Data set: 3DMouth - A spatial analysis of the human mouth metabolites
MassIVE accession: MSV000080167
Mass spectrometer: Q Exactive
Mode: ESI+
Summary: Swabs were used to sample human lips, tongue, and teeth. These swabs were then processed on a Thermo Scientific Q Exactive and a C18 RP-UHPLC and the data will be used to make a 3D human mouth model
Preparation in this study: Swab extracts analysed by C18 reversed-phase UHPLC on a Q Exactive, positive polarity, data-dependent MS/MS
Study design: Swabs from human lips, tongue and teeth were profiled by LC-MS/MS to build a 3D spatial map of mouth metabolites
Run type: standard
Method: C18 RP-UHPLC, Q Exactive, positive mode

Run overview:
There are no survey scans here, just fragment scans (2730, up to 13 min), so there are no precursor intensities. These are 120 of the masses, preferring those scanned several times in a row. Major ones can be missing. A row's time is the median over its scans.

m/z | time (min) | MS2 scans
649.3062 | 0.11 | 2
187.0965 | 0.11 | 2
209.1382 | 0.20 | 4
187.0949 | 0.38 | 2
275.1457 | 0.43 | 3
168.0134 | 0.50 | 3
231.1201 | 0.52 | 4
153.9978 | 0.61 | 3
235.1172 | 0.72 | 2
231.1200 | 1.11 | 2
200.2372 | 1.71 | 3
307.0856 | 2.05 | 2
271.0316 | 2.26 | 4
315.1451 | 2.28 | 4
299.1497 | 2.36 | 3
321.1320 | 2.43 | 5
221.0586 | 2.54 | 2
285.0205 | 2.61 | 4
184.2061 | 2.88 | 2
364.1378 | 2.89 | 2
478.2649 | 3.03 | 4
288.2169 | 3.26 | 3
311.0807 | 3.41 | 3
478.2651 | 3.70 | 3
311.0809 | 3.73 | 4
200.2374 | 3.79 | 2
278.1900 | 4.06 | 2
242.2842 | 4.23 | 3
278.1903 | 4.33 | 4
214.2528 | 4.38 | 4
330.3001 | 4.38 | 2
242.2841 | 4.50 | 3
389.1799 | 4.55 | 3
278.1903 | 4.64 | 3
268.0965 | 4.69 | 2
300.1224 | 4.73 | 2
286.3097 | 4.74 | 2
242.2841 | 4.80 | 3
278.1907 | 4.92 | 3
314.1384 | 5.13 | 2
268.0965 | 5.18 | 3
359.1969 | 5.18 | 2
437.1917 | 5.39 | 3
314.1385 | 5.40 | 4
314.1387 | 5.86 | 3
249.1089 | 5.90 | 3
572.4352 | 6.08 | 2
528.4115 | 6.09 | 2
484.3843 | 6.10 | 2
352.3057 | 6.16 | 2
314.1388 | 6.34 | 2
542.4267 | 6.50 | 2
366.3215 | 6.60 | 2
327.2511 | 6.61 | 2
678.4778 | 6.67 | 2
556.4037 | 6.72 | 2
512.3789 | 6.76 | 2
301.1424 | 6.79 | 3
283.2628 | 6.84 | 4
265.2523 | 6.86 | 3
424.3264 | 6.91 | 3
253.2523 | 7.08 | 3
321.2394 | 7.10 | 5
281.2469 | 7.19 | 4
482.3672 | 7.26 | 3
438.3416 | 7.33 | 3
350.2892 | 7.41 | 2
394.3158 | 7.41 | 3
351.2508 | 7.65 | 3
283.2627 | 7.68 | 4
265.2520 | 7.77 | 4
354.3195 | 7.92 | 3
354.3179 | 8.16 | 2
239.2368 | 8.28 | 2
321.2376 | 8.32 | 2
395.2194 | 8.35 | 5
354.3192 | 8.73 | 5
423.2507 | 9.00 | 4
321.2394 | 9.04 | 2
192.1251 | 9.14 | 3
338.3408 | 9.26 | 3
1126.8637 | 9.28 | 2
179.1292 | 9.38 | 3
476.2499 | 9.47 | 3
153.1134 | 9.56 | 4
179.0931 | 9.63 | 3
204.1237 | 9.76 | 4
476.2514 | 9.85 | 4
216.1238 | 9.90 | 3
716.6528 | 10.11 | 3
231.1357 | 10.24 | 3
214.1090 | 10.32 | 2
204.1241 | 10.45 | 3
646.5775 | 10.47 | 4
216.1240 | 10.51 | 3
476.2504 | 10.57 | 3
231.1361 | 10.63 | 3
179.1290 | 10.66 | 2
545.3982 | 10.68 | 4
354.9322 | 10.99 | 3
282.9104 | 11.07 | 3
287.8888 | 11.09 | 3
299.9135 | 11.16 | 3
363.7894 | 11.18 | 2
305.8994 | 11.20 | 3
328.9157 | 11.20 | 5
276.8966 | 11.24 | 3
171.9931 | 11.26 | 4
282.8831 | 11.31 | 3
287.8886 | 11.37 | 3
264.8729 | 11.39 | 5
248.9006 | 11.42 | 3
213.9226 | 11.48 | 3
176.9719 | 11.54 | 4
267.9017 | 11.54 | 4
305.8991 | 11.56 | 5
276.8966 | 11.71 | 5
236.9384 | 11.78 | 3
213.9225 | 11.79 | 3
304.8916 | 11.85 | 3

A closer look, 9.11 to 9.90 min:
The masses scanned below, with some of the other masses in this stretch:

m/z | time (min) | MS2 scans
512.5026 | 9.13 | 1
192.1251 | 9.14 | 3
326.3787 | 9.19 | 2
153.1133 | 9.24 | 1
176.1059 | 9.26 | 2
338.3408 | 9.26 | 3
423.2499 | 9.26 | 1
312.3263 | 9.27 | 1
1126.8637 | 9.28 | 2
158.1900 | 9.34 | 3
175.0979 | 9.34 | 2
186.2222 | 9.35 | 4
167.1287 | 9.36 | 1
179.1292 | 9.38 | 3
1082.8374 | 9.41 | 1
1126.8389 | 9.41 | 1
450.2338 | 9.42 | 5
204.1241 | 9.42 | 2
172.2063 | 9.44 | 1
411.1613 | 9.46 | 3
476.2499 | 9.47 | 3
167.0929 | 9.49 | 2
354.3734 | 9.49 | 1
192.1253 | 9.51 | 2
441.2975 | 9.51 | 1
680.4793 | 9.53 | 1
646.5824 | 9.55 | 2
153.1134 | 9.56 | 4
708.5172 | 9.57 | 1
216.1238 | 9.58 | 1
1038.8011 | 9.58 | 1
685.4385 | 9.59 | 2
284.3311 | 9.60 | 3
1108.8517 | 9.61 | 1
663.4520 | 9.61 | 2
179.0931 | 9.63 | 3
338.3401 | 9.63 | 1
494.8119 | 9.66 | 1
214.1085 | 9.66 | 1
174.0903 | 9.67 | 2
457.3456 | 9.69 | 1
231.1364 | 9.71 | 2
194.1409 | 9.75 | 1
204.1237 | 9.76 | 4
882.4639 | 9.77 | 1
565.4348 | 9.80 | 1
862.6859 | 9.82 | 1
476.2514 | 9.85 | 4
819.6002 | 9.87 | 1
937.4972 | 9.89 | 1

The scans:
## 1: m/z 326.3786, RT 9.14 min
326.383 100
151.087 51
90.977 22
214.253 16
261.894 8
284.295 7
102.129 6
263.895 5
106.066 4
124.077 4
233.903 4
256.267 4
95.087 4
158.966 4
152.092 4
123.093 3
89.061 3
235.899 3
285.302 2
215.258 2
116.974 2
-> By mass alone: 123.093 C7H11N2+, 102.129 C6H16N+, 95.087 C7H11+, 89.061 C4H9O2+.

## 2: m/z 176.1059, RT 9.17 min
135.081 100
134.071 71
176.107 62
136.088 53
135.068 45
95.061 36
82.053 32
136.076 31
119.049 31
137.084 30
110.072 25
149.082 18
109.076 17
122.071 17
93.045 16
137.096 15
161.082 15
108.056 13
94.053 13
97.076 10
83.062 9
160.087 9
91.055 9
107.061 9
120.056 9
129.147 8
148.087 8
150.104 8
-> Ion formula probably C11H14NO+. A better scan would help confirm this.
Peak formulas, by exact mass:
- 91.055 = C7H7+ loss of C4H7NO
- 119.049 = C8H7O+ loss of C3H7N
- 135.081 = C9H11O+ loss of C2H3N
- 136.076 = C8H10NO+ loss of C3H4
- 137.096 = C9H13O+ loss of C2HN
- 176.107 = C11H14NO+ (precursor)

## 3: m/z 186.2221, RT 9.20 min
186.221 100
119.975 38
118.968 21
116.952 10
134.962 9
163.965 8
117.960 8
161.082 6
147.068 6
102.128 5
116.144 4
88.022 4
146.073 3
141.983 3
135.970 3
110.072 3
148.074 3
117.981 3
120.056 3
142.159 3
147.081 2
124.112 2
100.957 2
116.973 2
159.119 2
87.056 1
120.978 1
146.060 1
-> Composition C12H28N+; not identified further. May be an in-source fragment.

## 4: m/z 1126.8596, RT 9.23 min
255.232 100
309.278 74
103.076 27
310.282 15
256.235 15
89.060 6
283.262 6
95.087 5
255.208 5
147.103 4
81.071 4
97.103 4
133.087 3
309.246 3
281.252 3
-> By mass alone: 95.087 C7H11+, 89.060 C4H9O2+.

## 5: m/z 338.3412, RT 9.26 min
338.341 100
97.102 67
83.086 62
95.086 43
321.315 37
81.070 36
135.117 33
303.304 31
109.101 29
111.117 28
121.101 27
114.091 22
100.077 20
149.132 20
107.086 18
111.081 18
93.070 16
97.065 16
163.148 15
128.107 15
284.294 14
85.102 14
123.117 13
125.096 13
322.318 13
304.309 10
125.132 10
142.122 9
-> Ion C22H44NO+, likely [M+H]+ of C22H43NO; structure open. Class: Fatty Acyls.
Peak formulas, by exact mass:
- 81.070 = C6H9+
- 83.086 = C6H11+
- 85.102 = C6H13+
- 93.070 = C7H9+
- 95.086 = C7H11+
- 97.065 = C6H9O+
- 97.102 = C7H13+
- 100.077 = C5H10NO+
- 107.086 = C8H11+
- 109.101 = C8H13+
- 111.081 = C7H11O+
- 111.117 = C8H15+
- 114.091 = C6H12NO+
- 121.101 = C9H13+
- 123.117 = C9H15+
- 125.096 = C8H13O+
- 125.132 = C9H17+
- 128.107 = C7H14NO+
- 135.117 = C10H15+
- 142.122 = C8H16NO+
- 149.132 = C11H17+
- 163.148 = C12H19+
- 284.294 = C18H38NO+ loss of C4H6
- 303.304 = C22H39+ loss of H2O + NH3
- 321.315 = C22H41O+ loss of NH3
- 338.341 = C22H44NO+ (precursor)

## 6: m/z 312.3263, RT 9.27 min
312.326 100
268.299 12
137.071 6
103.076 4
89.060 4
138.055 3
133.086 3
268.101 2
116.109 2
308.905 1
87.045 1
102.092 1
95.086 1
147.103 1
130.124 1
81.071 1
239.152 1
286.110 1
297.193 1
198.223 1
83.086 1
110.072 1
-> Ion C20H42NO+, likely [M+H]+ of C20H41NO; structure open.

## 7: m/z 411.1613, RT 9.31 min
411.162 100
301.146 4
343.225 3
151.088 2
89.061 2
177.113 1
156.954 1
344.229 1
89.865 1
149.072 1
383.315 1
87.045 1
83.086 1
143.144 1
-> Ion formula probably C18H28NaO9+. This ion alone may not settle the call.

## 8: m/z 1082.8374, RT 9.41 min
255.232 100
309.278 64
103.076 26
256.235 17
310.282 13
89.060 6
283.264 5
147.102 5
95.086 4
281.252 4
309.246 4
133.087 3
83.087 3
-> Ion formula probably C58H116NO16+.
Structure candidates for C58H112O16 [M+NH4]+, most likely first:
- CCCCCCCCC=CCCCCCCCC(=O)OCCOCCOCCOCCOCCOCCOCCOCCOCCOCCOCCOCCOCCOC(=O)CCCCCCCCCCCCC (in silico) 0.18
- other 0.82
Peak formulas, by exact mass:
- 95.086 = C7H11+
- 103.076 = C5H11O2+
- 147.102 = C7H15O3+
- 255.232 = C16H31O2+
- 283.264 = C18H35O2+
- 309.278 = C20H37O2+

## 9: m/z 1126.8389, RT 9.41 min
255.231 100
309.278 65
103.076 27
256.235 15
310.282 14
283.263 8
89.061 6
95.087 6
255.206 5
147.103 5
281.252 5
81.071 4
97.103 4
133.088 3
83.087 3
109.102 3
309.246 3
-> By mass alone: 95.087 C7H11+, 89.061 C4H9O2+.

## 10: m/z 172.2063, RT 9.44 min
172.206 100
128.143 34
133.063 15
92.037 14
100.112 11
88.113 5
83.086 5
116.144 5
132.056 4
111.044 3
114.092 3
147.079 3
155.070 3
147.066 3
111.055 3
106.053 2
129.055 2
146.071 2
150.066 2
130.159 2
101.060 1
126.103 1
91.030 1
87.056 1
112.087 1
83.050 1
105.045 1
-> Ion C11H26N+, likely [M+H]+ of C11H25N; structure open. A better scan would help confirm this.
Peak formulas, by exact mass:
- 83.086 = C6H11+
- 88.113 = C5H14N+ loss of C6H12
- 100.112 = C6H14N+ loss of C5H12
- 116.144 = C7H18N+ loss of C4H8
- 128.143 = C8H18N+ loss of C3H8
- 130.159 = C8H20N+ loss of C3H6
- 172.206 = C11H26N+ (precursor)

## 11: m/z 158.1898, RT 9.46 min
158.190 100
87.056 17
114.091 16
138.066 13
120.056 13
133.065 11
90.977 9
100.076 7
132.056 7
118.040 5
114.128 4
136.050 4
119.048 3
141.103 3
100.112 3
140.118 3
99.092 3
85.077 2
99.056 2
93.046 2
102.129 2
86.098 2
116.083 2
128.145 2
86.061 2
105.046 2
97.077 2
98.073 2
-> By mass alone: 128.145 C8H18N+, 114.128 C7H16N+, 102.129 C6H16N+, 100.112 C6H14N+, 86.098 C5H12N+.

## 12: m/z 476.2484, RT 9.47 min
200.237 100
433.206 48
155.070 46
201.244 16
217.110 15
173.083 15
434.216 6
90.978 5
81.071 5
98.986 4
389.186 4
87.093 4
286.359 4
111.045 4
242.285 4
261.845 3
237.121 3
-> Ranked ion formulas (unconfirmed): C20H39NNaO10+, score 0.22.

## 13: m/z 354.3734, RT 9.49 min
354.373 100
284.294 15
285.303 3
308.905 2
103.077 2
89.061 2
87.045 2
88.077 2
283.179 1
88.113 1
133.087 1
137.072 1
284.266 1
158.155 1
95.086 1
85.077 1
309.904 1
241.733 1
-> Ion C23H48NO+, likely [M+H]+ of C23H47NO; structure open. Class: Fatty Acyls.
Structure candidates for C23H47NO [M+H]+, most likely first:
- amylamine-C18:0, CCCCCCCCCCCCCCCCCC(=O)NCCCCC 0.11
- N-(3-methylbutyl)octadecanamide, CCCCCCCCCCCCCCCCCC(=O)NCCC(C)C 0.09
- CCCCCCCCCCCCCCCCCC(=O)NCC(C)CC (in silico) 0.07
- other 0.73
Peak formulas, by exact mass:
- 88.077 = C4H10NO+
- 88.113 = C5H14N+
- 158.155 = C9H20NO+
- 284.294 = C18H38NO+ loss of C5H10
- 354.373 = C23H48NO+ (precursor)

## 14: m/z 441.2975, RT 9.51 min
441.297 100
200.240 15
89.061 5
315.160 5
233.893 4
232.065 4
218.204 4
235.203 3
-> Composition C26H42NaO4+; not identified further. A better scan would help confirm this.

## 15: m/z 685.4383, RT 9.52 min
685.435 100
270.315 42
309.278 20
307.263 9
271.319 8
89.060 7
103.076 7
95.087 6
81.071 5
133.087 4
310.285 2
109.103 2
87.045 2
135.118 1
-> Composition C42H63NaO4P+; not identified further. This ion alone may not settle the call.

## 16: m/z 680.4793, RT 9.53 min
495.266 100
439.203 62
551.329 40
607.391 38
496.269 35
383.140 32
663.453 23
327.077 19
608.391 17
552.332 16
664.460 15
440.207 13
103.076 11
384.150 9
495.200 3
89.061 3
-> Likely Tris(2,4-di-tert-butylphenyl)phosphate, CC(C)(C)c1ccc(OP(=O)(Oc2ccc(C(C)(C)C)cc2C(C)(C)C)Oc2ccc(C(C)(C)C)cc2C(C)(C)C)c(C(C)(C)C)c1 (C42H63O4P, [M+NH4]+). Class: Organic phosphoric acids and derivatives.
Structure candidates for C42H63O4P [M+NH4]+, most likely first:
- Tris(2,4-di-tert-butylphenyl)phosphate, CC(C)(C)c1ccc(OP(=O)(Oc2ccc(C(C)(C)C)cc2C(C)(C)C)Oc2ccc(C(C)(C)C)cc2C(C)(C)C)c(C(C)(C)C)c1 0.85
- other 0.15
Peak formulas, by exact mass:
- 327.077 = C18H16O4P+
- 383.140 = C22H24O4P+
- 439.203 = C26H32O4P+
- 495.266 = C30H40O4P+
- 551.329 = C34H48O4P+
- 607.391 = C38H56O4P+ loss of C4H11N
- 608.391 = C37H55NO4P+ loss of C5H12
- 663.453 = C42H64O4P+ loss of NH3

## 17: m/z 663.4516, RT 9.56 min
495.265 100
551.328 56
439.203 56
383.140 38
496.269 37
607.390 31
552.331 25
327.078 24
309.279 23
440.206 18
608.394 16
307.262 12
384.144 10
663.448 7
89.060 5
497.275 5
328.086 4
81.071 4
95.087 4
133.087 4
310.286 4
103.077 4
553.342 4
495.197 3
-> Neutral formula C42H63O4P ([M+H]+); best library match Tris(2,4-di-tert-butylphenyl)phosphate, SMILES CC(C)(C)c1ccc(OP(=O)(Oc2ccc(C(C)(C)C)cc2C(C)(C)C)Oc2ccc(C(C)(C)C)cc2C(C)(C)C)c(C(C)(C)C)c1. (Organic phosphoric acids and derivatives).
Peak formulas, by exact mass:
- 327.078 = C18H16O4P+
- 383.140 = C22H24O4P+
- 439.203 = C26H32O4P+
- 495.265 = C30H40O4P+
- 551.328 = C34H48O4P+
- 607.390 = C38H56O4P+ loss of C4H8

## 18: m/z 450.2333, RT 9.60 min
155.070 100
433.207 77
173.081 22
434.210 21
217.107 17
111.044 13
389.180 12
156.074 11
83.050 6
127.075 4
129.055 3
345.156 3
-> Likely 1,4,7,14,17,20-hexaoxacyclohexacosane-8,13,21,26-tetrone, O=C1CCCCC(=O)OCCOCCOC(=O)CCCCC(=O)OCCOCCO1 (C20H32O10, [M+NH4]+). Class: Carboxylic acids and derivatives.
Structure candidates for C20H32O10 [M+NH4]+, most likely first:
- 1,4,7,14,17,20-hexaoxacyclohexacosane-8,13,21,26-tetrone, O=C1CCCCC(=O)OCCOCCOC(=O)CCCCC(=O)OCCOCCO1 0.74
- other 0.26
Peak formulas, by exact mass:
- 83.050 = C5H7O+
- 111.044 = C6H7O2+
- 127.075 = C7H11O2+
- 155.070 = C8H11O3+
- 173.081 = C8H13O4+
- 217.107 = C10H17O5+
- 389.180 = C18H29O9+ loss of C2H7NO
- 433.207 = C20H33O10+ loss of NH3

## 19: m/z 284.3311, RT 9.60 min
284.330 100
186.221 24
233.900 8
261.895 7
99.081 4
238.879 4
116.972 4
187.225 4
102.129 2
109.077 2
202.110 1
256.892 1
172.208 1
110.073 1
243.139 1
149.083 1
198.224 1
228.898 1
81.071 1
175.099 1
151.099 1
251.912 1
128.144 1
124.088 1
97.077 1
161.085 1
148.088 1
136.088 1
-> Ion formula probably C19H42N+. A better scan would help confirm this.

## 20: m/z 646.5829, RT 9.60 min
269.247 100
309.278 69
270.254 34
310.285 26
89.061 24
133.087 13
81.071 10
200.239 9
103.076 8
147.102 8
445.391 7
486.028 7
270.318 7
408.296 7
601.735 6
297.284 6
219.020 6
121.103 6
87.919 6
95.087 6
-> By mass alone: 121.103 C9H13+, 95.087 C7H11+, 89.061 C4H9O2+, 81.071 C6H9+. Commonly read as 89.061 (polyethylene glycol unit), though other structures fit.

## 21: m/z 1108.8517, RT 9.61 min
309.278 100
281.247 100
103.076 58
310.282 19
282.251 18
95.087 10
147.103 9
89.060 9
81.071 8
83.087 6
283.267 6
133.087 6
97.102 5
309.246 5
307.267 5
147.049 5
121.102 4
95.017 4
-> By mass alone: 97.102 C7H13+, 95.087 C7H11+, 89.060 C4H9O2+, 83.087 C6H11+, 81.071 C6H9+.

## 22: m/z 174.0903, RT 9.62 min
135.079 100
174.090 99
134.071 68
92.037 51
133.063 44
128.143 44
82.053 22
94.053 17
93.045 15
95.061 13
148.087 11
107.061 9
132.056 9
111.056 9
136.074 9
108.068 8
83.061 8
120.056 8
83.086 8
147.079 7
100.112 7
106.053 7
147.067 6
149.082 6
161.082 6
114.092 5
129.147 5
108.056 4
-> By mass alone: 100.112 C6H14N+, 83.086 C6H11+.

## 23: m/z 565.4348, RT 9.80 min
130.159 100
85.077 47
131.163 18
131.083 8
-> By mass alone: 130.159 C8H20N+, 85.077 C4H9N2+.

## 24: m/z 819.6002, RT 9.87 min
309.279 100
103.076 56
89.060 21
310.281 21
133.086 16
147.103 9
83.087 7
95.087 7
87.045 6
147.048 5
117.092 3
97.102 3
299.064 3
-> By mass alone: 95.087 C7H11+, 89.060 C4H9O2+, 87.045 C4H7O2+, 83.087 C6H11+. Commonly read as 89.060 (polyethylene glycol unit), though other structures fit.

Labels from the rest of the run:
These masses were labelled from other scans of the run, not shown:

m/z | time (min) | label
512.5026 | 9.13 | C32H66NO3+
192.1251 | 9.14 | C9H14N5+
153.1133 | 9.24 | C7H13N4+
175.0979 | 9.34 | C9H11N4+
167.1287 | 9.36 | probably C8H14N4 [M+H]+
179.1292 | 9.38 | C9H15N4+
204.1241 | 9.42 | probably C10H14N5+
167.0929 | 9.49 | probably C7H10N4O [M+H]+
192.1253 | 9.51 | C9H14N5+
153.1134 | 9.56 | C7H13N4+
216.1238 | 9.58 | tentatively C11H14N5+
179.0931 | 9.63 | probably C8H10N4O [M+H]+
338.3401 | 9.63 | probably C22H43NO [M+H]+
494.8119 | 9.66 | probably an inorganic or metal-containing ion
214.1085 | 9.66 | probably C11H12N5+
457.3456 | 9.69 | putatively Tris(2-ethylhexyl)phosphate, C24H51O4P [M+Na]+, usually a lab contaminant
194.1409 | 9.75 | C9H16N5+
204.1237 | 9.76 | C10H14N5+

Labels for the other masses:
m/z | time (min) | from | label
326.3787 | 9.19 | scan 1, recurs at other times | not assigned (perhaps background, or a peak's tail)
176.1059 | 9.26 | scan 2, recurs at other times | tentatively C11H14NO+ (perhaps background, or a peak's tail)
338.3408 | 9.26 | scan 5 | probably C22H43NO [M+H]+
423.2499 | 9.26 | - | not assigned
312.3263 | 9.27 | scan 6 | probably C20H41NO [M+H]+
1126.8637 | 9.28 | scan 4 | not assigned
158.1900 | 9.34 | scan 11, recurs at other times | not assigned (perhaps background, or a peak's tail)
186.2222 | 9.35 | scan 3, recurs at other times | probably C12H28N+ (perhaps background, or a peak's tail)
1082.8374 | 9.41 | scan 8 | tentatively C58H116NO16+
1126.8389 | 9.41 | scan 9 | not assigned
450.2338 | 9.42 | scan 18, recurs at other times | likely 1,4,7,14,17,20-hexaoxacyclohexacosane-8,13,21,26-tetrone, C20H32O10 [M+NH4]+, usually a lab contaminant (perhaps background, or a peak's tail)
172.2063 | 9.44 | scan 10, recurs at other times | probably C11H25N [M+H]+ (perhaps background, or a peak's tail)
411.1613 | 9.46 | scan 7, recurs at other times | tentatively C18H28NaO9+ (perhaps background, or a peak's tail)
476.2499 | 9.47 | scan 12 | not assigned
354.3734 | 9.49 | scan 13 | probably C23H47NO [M+H]+
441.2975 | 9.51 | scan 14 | probably C26H42NaO4+
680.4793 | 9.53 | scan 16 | likely Tris(2,4-di-tert-butylphenyl)phosphate, C42H63O4P [M+NH4]+, usually a lab contaminant
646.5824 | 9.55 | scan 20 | not assigned
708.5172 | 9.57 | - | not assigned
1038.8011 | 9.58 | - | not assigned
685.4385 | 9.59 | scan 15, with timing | probably [M+Na]+ of the molecule that gives 663.4520 (putatively Tris(2,4-di-tert-butylphenyl)phosphate), usually a lab contaminant
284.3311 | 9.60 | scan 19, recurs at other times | tentatively C19H42N+ (perhaps background, or a peak's tail)
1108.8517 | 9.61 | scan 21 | not assigned
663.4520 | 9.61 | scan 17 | putatively Tris(2,4-di-tert-butylphenyl)phosphate, C42H63O4P [M+H]+, usually a lab contaminant
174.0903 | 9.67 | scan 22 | not assigned
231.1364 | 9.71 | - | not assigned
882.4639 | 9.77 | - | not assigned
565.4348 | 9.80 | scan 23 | not assigned
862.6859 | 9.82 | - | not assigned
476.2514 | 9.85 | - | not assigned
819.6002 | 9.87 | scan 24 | not assigned
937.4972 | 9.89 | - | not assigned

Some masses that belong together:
- At 9.61 min, 2 masses probably come from one molecule, putatively Tris(2,4-di-tert-butylphenyl)phosphate (C42H63O4P), usually a lab contaminant: 663.4520 [M+H]+ and 685.4385 [M+Na]+.